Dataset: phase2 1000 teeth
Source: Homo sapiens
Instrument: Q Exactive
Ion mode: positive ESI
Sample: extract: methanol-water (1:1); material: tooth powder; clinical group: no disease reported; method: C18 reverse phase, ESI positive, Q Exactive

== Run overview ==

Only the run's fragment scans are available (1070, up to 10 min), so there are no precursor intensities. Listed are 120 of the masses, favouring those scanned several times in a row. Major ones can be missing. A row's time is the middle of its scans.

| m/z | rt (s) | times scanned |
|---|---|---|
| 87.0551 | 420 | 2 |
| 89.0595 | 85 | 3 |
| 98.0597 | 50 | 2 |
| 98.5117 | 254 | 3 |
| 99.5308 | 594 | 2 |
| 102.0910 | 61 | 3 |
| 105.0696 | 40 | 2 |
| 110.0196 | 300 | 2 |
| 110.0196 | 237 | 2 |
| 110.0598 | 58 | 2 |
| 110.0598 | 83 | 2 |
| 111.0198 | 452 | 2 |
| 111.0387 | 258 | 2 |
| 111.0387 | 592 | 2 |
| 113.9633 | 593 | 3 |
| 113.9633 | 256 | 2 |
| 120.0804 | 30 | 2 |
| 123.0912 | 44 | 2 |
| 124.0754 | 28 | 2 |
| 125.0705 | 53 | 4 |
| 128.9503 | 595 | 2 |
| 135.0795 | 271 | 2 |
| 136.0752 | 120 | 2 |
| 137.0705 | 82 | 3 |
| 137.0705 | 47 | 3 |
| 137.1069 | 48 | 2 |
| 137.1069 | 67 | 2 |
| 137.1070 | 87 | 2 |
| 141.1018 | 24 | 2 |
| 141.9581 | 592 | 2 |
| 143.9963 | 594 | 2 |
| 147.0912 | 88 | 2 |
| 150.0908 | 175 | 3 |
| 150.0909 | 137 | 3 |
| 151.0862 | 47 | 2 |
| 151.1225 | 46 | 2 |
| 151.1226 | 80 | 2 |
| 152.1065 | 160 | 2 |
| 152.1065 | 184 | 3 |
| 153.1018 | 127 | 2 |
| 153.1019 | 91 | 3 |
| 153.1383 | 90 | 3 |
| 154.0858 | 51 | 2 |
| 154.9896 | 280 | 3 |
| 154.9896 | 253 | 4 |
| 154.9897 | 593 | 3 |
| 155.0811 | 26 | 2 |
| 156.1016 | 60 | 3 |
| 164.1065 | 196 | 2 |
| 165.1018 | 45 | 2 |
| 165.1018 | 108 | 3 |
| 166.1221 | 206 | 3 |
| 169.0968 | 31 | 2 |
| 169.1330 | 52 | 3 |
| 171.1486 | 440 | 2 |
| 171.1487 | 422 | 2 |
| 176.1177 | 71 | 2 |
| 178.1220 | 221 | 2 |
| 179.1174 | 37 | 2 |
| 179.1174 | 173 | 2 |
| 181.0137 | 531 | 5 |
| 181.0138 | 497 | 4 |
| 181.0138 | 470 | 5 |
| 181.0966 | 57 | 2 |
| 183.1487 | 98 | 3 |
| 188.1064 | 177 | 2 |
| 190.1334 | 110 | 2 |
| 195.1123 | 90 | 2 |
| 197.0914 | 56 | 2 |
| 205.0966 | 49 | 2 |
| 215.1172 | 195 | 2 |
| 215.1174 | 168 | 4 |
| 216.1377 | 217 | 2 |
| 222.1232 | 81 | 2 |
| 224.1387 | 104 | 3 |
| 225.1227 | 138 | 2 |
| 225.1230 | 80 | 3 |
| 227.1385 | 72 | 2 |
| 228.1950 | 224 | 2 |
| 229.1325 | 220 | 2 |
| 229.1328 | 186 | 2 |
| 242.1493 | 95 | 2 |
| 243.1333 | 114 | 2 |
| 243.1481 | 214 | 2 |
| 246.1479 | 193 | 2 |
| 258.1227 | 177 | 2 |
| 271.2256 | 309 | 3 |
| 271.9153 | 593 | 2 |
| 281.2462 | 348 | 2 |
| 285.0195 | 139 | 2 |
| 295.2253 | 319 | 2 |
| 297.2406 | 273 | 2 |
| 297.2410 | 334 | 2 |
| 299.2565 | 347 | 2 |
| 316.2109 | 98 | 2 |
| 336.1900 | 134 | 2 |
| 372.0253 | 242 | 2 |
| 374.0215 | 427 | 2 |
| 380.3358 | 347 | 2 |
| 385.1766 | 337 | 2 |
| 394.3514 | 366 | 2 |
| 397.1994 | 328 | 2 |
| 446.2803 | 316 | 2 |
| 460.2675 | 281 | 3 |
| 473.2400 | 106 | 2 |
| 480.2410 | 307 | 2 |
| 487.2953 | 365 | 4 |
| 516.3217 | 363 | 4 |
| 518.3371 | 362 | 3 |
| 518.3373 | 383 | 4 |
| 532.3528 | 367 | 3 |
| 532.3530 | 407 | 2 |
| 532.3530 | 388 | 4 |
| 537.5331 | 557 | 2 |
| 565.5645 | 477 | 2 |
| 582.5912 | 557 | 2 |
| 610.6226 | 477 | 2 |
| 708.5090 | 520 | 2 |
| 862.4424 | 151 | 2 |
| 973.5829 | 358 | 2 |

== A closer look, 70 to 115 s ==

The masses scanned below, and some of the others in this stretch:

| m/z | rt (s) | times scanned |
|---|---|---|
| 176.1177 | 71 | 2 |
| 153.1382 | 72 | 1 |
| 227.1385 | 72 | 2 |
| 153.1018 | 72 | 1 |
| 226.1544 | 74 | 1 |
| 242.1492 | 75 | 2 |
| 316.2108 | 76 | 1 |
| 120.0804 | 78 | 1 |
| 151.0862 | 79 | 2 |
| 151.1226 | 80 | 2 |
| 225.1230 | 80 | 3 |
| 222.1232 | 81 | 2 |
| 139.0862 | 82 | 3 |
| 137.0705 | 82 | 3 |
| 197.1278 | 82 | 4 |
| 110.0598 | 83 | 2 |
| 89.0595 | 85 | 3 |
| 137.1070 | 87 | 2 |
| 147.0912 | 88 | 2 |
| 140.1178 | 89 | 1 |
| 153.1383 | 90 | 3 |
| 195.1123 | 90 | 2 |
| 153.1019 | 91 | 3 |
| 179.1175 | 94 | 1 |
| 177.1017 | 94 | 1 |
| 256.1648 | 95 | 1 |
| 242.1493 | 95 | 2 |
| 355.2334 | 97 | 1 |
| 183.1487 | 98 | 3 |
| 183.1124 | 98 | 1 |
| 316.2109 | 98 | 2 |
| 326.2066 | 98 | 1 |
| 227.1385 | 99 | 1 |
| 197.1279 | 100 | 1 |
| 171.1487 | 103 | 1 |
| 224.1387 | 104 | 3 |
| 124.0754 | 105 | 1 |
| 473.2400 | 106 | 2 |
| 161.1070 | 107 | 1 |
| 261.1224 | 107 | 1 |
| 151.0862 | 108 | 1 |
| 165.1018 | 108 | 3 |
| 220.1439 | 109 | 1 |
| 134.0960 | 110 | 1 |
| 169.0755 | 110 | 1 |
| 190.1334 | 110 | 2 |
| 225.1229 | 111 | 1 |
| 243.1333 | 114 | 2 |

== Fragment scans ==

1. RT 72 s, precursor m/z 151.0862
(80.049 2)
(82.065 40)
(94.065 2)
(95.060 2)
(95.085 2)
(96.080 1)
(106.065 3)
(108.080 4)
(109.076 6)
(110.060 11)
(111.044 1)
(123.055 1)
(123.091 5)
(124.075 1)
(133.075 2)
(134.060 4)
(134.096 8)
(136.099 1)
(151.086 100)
Composition C8H11N2O+; not identified further. (p = 1.00).
Peak assignments: 151.086 precursor; 134.060 C8H8NO+ (NH3 lost); 133.075 C8H9N2+ (H2O lost); 123.091 C7H11N2+ (CO lost); 110.060 C6H8NO+ (C2H3N lost); 109.076 C6H9N2+ (C2H2O lost); 108.080 C7H10N+ (HNCO lost); 106.065 C7H8N+ (CH3NO lost); 95.060 C5H7N2+ (C3H4O lost); 94.065 C6H8N+ (C2H3NO lost); 82.065 C5H8N+ (C3H3NO lost); 80.049 C5H6N+ (C3H5NO lost)

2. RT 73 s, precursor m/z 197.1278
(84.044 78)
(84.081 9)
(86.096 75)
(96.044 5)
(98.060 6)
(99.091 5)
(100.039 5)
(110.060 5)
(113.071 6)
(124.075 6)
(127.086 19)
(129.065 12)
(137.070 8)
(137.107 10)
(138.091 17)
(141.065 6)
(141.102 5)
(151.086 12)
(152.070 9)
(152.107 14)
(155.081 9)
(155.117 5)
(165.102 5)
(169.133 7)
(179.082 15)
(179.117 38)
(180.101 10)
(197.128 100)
Composition C10H17N2O2+; not identified further. (p = 0.98).
Peak assignments: 197.128 precursor; 180.101 C10H14NO2+ (NH3 lost); 179.117 C10H15N2O+ (H2O lost); 169.133 C9H17N2O+ (CO lost); 165.102 C9H13N2O+ (CH4O lost); 155.117 C8H15N2O+ (C2H2O lost); 155.081 C7H11N2O2+ (C3H6 lost); 152.107 C9H14NO+ (CH3NO lost); 152.070 C8H10NO2+ (C2H7N lost); 151.086 C8H11N2O+ (C2H6O lost); 141.102 C7H13N2O+ (C3H4O lost); 141.065 C6H9N2O2+ (C4H8 lost); 138.091 C8H12NO+ (C2H5NO lost); 137.107 C8H13N2+ (C2H4O2 lost); 137.070 C7H9N2O+ (C3H8O lost); 129.065 C5H9N2O2+ (C5H8 lost); 127.086 C6H11N2O+ (C4H6O lost); 124.075 C7H10NO+ (C3H7NO lost); 113.071 C5H9N2O+ (C5H8O lost); 110.060 C6H8NO+ (C4H9NO lost); 100.039 C4H6NO2+ (C6H11N lost); 99.091 C5H11N2+ (C5H6O2 lost); 98.060 C5H8NO+ (C5H9NO lost); 96.044 C5H6NO+; 86.096 C5H12N+; 84.081 C5H10N+; 84.044 C4H6NO+

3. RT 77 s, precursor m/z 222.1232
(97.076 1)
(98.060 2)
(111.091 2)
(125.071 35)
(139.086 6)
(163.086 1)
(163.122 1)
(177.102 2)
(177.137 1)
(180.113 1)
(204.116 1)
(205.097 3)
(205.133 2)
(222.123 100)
Composition C11H16N3O2+; not identified further. (p = 0.99).
Peak assignments: 222.123 precursor; 205.097 C11H13N2O2+ (NH3 lost); 177.102 C10H13N2O+ (CH3NO lost); 139.086 C7H11N2O+ (C4H5NO lost); 125.071 C6H9N2O+ (C5H7NO lost); 111.091 C6H11N2+; 98.060 C5H8NO+

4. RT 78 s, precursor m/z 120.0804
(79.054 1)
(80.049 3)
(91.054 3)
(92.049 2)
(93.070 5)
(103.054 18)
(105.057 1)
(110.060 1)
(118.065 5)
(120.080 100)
Composition C8H10N+; not identified further. Possibly formed in the source. (p = 1.00).
Peak assignments: 120.080 precursor; 103.054 C8H7+ (NH3 lost); 93.070 C7H9+ (HCN lost); 92.049 C6H6N+ (C2H4 lost); 91.054 C7H7+ (CH3N lost); 80.049 C5H6N+ (C3H4 lost); 79.054 C6H7+ (C2H3N lost)

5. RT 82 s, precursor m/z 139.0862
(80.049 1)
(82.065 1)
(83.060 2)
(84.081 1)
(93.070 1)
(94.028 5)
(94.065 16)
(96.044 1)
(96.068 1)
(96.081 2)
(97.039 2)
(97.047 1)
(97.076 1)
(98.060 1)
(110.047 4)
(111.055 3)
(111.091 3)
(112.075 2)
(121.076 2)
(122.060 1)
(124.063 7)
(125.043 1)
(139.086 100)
Composition C7H11N2O+; not identified further. (p = 1.00).
Peak assignments: 139.086 precursor; 124.063 C6H8N2O+•; 122.060 C7H8NO+ (NH3 lost); 121.076 C7H9N2+ (H2O lost); 112.075 C6H10NO+ (HCN lost); 111.091 C6H11N2+ (CO lost); 111.055 C5H7N2O+ (C2H4 lost); 110.047 C5H6N2O+•; 97.076 C5H9N2+ (C2H2O lost); 97.039 C4H5N2O+ (C3H6 lost); 96.081 C6H10N+ (HNCO lost); 96.044 C5H6NO+ (C2H5N lost); 94.065 C6H8N+ (CH3NO lost); 94.028 C5H4NO+ (C2H7N lost); 84.081 C5H10N+ (C2HNO lost); 83.060 C4H7N2+ (C3H4O lost); 80.049 C5H6N+ (C2H5NO lost)

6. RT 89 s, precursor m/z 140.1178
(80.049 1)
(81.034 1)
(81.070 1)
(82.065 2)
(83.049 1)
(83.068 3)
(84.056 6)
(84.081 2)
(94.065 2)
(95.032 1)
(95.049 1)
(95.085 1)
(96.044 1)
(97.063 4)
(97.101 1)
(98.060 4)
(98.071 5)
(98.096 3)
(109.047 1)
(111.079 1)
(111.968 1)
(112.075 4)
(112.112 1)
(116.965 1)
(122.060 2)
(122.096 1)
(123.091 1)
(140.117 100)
Ion C7H14N3+, likely [M+H]+ of C7H13N3; structure open. (p = 0.96).
Peak assignments: 140.117 precursor; 123.091 C7H11N2+ (NH3 lost); 98.096 C6H12N+ (CH2N2 lost); 98.071 C4H8N3+ (C3H6 lost); 94.065 C6H8N+ (CH6N2 lost); 84.081 C5H10N+ (C2H4N2 lost); 84.056 C3H6N3+ (C4H8 lost); 82.065 C5H8N+ (C2H6N2 lost); 81.070 C6H9+ (CH5N3 lost); 80.049 C5H6N+ (C2H8N2 lost)

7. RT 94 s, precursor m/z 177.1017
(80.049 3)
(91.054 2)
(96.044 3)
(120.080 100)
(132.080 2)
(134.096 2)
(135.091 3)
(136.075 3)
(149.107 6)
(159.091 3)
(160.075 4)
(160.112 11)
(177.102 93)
Composition C10H13N2O+; not identified further. (p = 1.00).
Peak assignments: 177.102 precursor; 160.075 C10H10NO+ (NH3 lost); 149.107 C9H13N2+ (CO lost); 120.080 C8H10N+ (C2H3NO lost)

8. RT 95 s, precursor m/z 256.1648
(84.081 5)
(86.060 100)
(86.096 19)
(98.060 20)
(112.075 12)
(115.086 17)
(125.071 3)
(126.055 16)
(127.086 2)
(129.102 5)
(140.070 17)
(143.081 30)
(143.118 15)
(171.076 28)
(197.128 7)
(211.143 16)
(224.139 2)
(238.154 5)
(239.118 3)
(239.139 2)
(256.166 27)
Composition C12H22N3O3+; not identified further. (p = 0.97). Class: Carboxylic acids and derivatives.
Peak assignments: 256.166 precursor; 238.154 C12H20N3O2+ (H2O lost); 211.143 C11H19N2O2+ (CH3NO lost); 197.128 C10H17N2O2+ (C2H5NO lost); 171.076 C7H11N2O3+ (C5H11N lost); 143.118 C7H15N2O+; 143.081 C6H11N2O2+; 140.070 C7H10NO2+; 129.102 C6H13N2O+; 126.055 C6H8NO2+; 115.086 C5H11N2O+; 112.075 C6H10NO+; 98.060 C5H8NO+; 86.096 C5H12N+; 86.060 C4H8NO+; 84.081 C5H10N+

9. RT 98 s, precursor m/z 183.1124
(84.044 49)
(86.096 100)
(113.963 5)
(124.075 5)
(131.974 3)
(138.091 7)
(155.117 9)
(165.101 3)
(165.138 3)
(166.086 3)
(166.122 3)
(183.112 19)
Tentative composition C9H15N2O2+. (p = 0.59).
Peak assignments: 183.112 precursor; 155.117 C8H15N2O+ (CO lost); 138.091 C8H12NO+ (CH3NO lost); 124.075 C7H10NO+ (C2H5NO lost); 86.096 C5H12N+ (C4H3NO2 lost); 84.044 C4H6NO+ (C5H9NO lost)

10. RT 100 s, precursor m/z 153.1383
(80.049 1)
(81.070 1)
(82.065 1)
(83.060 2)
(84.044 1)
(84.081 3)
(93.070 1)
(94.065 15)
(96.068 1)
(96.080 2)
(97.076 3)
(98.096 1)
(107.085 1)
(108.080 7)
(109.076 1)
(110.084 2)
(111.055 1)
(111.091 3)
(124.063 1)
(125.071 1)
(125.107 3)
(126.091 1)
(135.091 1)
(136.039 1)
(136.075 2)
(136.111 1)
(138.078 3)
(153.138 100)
Composition C9H17N2+; not identified further. (p = 1.00).
Peak assignments: 153.138 precursor; 136.111 C9H14N+ (NH3 lost); 125.107 C7H13N2+ (C2H4 lost); 111.091 C6H11N2+ (C3H6 lost); 108.080 C7H10N+ (C2H7N lost); 98.096 C6H12N+ (C3H5N lost); 97.076 C5H9N2+ (C4H8 lost); 96.080 C6H10N+ (C3H7N lost); 94.065 C6H8N+ (C3H9N lost); 93.070 C7H9+ (C2H8N2 lost); 84.081 C5H10N+ (C4H7N lost); 83.060 C4H7N2+ (C5H10 lost); 82.065 C5H8N+ (C4H9N lost); 81.070 C6H9+ (C3H8N2 lost); 80.049 C5H6N+ (C4H11N lost)

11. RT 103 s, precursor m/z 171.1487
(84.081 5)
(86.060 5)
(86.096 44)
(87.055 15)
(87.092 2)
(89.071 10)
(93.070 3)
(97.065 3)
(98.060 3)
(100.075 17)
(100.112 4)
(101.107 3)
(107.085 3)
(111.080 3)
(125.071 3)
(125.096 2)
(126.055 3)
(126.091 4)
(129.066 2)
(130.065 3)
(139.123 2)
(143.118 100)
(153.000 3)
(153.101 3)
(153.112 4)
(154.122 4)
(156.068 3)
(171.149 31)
Ion C9H19N2O+, likely [M+H]+ of C9H18N2O; structure open. (p = 0.85).
Peak assignments: 171.149 precursor; 143.118 C7H15N2O+ (C2H4 lost); 126.091 C7H12NO+ (C2H7N lost); 100.112 C6H14N+ (C3H5NO lost); 100.075 C5H10NO+ (C4H9N lost); 89.071 C3H9N2O+ (C6H10 lost); 87.055 C3H7N2O+ (C6H12 lost); 86.096 C5H12N+ (C4H7NO lost); 86.060 C4H8NO+ (C5H11N lost); 84.081 C5H10N+ (C4H9NO lost)

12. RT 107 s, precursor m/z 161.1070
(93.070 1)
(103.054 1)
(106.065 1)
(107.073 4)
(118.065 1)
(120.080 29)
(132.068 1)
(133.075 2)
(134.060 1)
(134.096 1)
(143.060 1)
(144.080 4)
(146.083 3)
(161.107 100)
Composition C10H13N2+; not identified further. (p = 0.99).
Peak assignments: 161.107 precursor; 146.083 C9H10N2+•; 144.080 C10H10N+ (NH3 lost); 133.075 C8H9N2+ (C2H4 lost); 120.080 C8H10N+ (C2H3N lost); 107.073 C7H9N+•; 103.054 C8H7+ (C2H6N2 lost)

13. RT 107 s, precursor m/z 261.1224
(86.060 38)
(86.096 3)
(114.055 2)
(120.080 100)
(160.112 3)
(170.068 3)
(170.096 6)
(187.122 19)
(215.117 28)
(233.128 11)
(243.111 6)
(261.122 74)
Tentative: cyclo(-L-Phe-D-6-Hyp) (C14H16N2O3, [M+H]+), C12(O)CCCN1C(=O)C(Cc1ccccc1)NC2=O, or a close isomer. Belongs to Organic acids and derivatives / Carboxylic acids and derivatives.
Peak assignments: 261.122 precursor; 215.117 C13H15N2O+ (CH2O2 lost); 187.122 C12H15N2+ (C2H2O3 lost); 170.096 C12H12N+ (C2H5NO3 lost); 160.112 C11H14N+; 120.080 C8H10N+; 114.055 C5H8NO2+; 86.060 C4H8NO+

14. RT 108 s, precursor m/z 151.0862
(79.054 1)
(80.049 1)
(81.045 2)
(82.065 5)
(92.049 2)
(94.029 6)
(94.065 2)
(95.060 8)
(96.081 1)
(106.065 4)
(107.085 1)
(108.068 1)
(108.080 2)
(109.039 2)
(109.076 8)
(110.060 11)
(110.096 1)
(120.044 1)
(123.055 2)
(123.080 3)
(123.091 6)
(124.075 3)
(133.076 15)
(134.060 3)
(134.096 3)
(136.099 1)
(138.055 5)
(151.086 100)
Composition C8H11N2O+; not identified further. (p = 0.99).
Peak assignments: 151.086 precursor; 134.060 C8H8NO+ (NH3 lost); 133.076 C8H9N2+ (H2O lost); 124.075 C7H10NO+ (HCN lost); 123.091 C7H11N2+ (CO lost); 123.055 C6H7N2O+ (C2H4 lost); 120.044 C7H6NO+ (CH5N lost); 110.060 C6H8NO+ (C2H3N lost); 109.076 C6H9N2+ (C2H2O lost); 109.039 C5H5N2O+ (C3H6 lost); 108.080 C7H10N+ (HNCO lost); 106.065 C7H8N+ (CH3NO lost); 96.081 C6H10N+ (C2HNO lost); 95.060 C5H7N2+ (C3H4O lost); 94.065 C6H8N+ (C2H3NO lost); 94.029 C5H4NO+ (C3H7N lost); 92.049 C6H6N+ (C2H5NO lost); 82.065 C5H8N+ (C3H3NO lost); 81.045 C4H5N2+ (C4H6O lost); 80.049 C5H6N+ (C3H5NO lost); 79.054 C6H7+ (C2H4N2O lost)

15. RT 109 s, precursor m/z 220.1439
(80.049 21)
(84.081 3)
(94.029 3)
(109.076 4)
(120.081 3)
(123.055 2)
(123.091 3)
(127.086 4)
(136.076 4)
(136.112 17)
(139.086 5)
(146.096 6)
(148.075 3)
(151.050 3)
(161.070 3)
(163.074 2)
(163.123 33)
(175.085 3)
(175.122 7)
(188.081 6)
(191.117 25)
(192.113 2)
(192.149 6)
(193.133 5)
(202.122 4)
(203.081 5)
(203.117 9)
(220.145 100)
Tentative composition C12H18N3O+. (p = 0.72).
Peak assignments: 220.145 precursor; 203.117 C12H15N2O+ (NH3 lost); 193.133 C11H17N2O+ (HCN lost); 192.149 C11H18N3+ (CO lost); 192.113 C10H14N3O+ (C2H4 lost); 191.117 C11H15N2O+ (CH3N lost); 175.122 C11H15N2+ (CH3NO lost); 163.123 C10H15N2+ (C2H3NO lost); 161.070 C9H9N2O+ (C3H9N lost); 148.075 C9H10NO+ (C3H8N2 lost); 146.096 C10H12N+ (C2H6N2O lost); 139.086 C7H11N2O+ (C5H7N lost); 136.112 C9H14N+ (C3H4N2O lost); 136.076 C8H10NO+ (C4H8N2 lost); 127.086 C6H11N2O+ (C6H7N lost); 123.091 C7H11N2+ (C5H7NO lost); 123.055 C6H7N2O+ (C6H11N lost); 120.081 C8H10N+; 109.076 C6H9N2+; 94.029 C5H4NO+; 84.081 C5H10N+; 80.049 C5H6N+

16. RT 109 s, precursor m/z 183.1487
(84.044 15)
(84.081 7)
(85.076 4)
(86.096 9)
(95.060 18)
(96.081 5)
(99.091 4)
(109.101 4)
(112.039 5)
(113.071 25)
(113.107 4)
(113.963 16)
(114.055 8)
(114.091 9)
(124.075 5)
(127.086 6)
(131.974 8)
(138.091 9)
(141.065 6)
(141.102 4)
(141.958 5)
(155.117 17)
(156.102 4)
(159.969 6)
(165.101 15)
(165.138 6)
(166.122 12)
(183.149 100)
Composition C10H19N2O+; not identified further. (p = 0.94).
Peak assignments: 183.149 precursor; 166.122 C10H16NO+ (NH3 lost); 165.138 C10H17N2+ (H2O lost); 155.117 C8H15N2O+ (C2H4 lost); 141.102 C7H13N2O+ (C3H6 lost); 138.091 C8H12NO+ (C2H7N lost); 127.086 C6H11N2O+ (C4H8 lost); 124.075 C7H10NO+ (C3H9N lost); 114.091 C6H12NO+ (C4H7N lost); 113.107 C6H13N2+ (C4H6O lost); 113.071 C5H9N2O+ (C5H10 lost); 109.101 C8H13+ (C2H6N2O lost); 99.091 C5H11N2+ (C5H8O lost); 96.081 C6H10N+ (C4H9NO lost); 95.060 C5H7N2+ (C5H12O lost); 86.096 C5H12N+ (C5H7NO lost); 85.076 C4H9N2+ (C6H10O lost); 84.081 C5H10N+ (C5H9NO lost); 84.044 C4H6NO+ (C6H13N lost)

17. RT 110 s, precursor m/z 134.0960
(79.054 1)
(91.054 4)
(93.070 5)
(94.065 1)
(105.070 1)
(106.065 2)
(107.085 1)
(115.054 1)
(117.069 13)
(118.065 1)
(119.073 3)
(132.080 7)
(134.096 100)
Composition C9H12N+; not identified further. (p = 1.00).
Peak assignments: 134.096 precursor; 118.065 C8H8N+ (CH4 lost); 117.069 C9H9+ (NH3 lost); 107.085 C8H11+ (HCN lost); 106.065 C7H8N+ (C2H4 lost); 105.070 C8H9+ (CH3N lost); 94.065 C6H8N+ (C3H4 lost); 93.070 C7H9+ (C2H3N lost); 91.054 C7H7+ (C2H5N lost); 79.054 C6H7+ (C3H5N lost)

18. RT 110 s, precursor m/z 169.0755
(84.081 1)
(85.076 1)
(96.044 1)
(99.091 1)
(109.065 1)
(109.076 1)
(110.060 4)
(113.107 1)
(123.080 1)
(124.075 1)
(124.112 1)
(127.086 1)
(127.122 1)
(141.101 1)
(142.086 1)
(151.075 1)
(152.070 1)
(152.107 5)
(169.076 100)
No annotation.

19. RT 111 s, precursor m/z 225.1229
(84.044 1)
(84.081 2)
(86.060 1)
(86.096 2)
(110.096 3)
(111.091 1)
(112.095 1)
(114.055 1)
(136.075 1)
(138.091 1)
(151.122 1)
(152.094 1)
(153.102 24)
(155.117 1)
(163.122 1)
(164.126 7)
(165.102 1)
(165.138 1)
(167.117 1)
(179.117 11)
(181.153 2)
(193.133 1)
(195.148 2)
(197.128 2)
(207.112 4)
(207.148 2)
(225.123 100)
Tentative composition C11H17N2O3+. (p = 0.78).
Peak assignments: 225.123 precursor; 207.112 C11H15N2O2+ (H2O lost); 197.128 C10H17N2O2+ (CO lost); 179.117 C10H15N2O+ (CH2O2 lost); 153.102 C8H13N2O+ (C3H4O2 lost); 151.122 C9H15N2+ (C2H2O3 lost); 111.091 C6H11N2+; 110.096 C7H12N+; 86.096 C5H12N+; 84.081 C5H10N+; 84.044 C4H6NO+

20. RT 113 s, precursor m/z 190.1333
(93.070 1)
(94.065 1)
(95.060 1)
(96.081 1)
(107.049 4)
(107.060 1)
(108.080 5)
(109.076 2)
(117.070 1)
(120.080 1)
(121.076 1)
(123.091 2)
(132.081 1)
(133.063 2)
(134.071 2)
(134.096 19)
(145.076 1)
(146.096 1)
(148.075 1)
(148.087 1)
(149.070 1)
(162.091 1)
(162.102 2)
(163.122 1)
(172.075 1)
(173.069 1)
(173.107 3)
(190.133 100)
Composition C11H16N3+; not identified further. (p = 0.94).
Peak assignments: 190.133 precursor; 173.107 C11H13N2+ (NH3 lost); 163.122 C10H15N2+ (HCN lost); 162.102 C9H12N3+ (C2H4 lost); 145.076 C9H9N2+ (C2H7N lost); 134.096 C9H12N+ (C2H4N2 lost); 134.071 C7H8N3+ (C4H8 lost); 123.091 C7H11N2+ (C4H5N lost); 120.080 C8H10N+ (C3H6N2 lost); 117.070 C9H9+ (C2H7N3 lost); 109.076 C6H9N2+ (C5H7N lost); 108.080 C7H10N+ (C4H6N2 lost); 107.060 C6H7N2+ (C5H9N lost); 95.060 C5H7N2+ (C6H9N lost); 94.065 C6H8N+ (C5H8N2 lost); 93.070 C7H9+ (C4H7N3 lost)

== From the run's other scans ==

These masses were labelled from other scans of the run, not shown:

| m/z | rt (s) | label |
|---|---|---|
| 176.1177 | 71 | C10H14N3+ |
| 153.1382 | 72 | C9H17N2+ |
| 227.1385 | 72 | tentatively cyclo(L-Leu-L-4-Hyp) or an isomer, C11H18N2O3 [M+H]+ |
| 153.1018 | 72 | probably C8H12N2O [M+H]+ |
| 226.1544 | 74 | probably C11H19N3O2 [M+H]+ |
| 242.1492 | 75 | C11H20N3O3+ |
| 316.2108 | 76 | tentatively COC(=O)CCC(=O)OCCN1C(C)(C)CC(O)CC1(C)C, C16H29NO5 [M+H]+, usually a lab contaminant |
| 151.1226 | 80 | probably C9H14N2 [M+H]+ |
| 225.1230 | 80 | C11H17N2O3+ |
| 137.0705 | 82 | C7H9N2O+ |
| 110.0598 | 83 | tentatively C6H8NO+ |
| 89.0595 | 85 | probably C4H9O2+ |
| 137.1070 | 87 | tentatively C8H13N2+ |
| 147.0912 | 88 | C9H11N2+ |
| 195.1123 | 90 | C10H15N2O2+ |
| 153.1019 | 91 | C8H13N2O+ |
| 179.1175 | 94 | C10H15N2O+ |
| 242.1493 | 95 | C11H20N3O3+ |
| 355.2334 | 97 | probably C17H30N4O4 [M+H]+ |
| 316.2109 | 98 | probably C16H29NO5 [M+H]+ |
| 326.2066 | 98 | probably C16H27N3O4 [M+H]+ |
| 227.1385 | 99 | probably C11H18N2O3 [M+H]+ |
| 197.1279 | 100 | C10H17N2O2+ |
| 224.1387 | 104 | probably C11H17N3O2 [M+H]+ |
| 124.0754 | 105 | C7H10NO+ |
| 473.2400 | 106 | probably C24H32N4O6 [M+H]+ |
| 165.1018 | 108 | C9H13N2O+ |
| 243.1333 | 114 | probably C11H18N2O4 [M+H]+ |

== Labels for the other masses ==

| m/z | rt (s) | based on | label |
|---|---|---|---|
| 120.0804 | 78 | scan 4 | C8H10N+ |
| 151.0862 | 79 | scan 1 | C8H11N2O+ |
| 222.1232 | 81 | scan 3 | C11H16N3O2+ |
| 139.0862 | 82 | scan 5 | C7H11N2O+ |
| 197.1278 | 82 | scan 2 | C10H17N2O2+ |
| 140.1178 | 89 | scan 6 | probably C7H13N3 [M+H]+ |
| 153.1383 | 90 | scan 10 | C9H17N2+ |
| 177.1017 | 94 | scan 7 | C10H13N2O+ |
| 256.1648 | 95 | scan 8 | C12H22N3O3+ |
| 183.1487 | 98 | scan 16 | C10H19N2O+ |
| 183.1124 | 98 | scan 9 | tentatively C9H15N2O2+ |
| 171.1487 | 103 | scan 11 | probably C9H18N2O [M+H]+ |
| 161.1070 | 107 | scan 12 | C10H13N2+ |
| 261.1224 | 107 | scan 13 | tentatively cyclo(-L-Phe-D-6-Hyp) or an isomer, C14H16N2O3 [M+H]+ |
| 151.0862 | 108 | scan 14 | C8H11N2O+ |
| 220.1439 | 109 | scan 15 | tentatively C12H18N3O+ |
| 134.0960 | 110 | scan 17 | C9H12N+ |
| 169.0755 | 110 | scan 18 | unknown |
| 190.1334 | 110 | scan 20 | C11H16N3+ |
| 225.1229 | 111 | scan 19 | tentatively C11H17N2O3+ |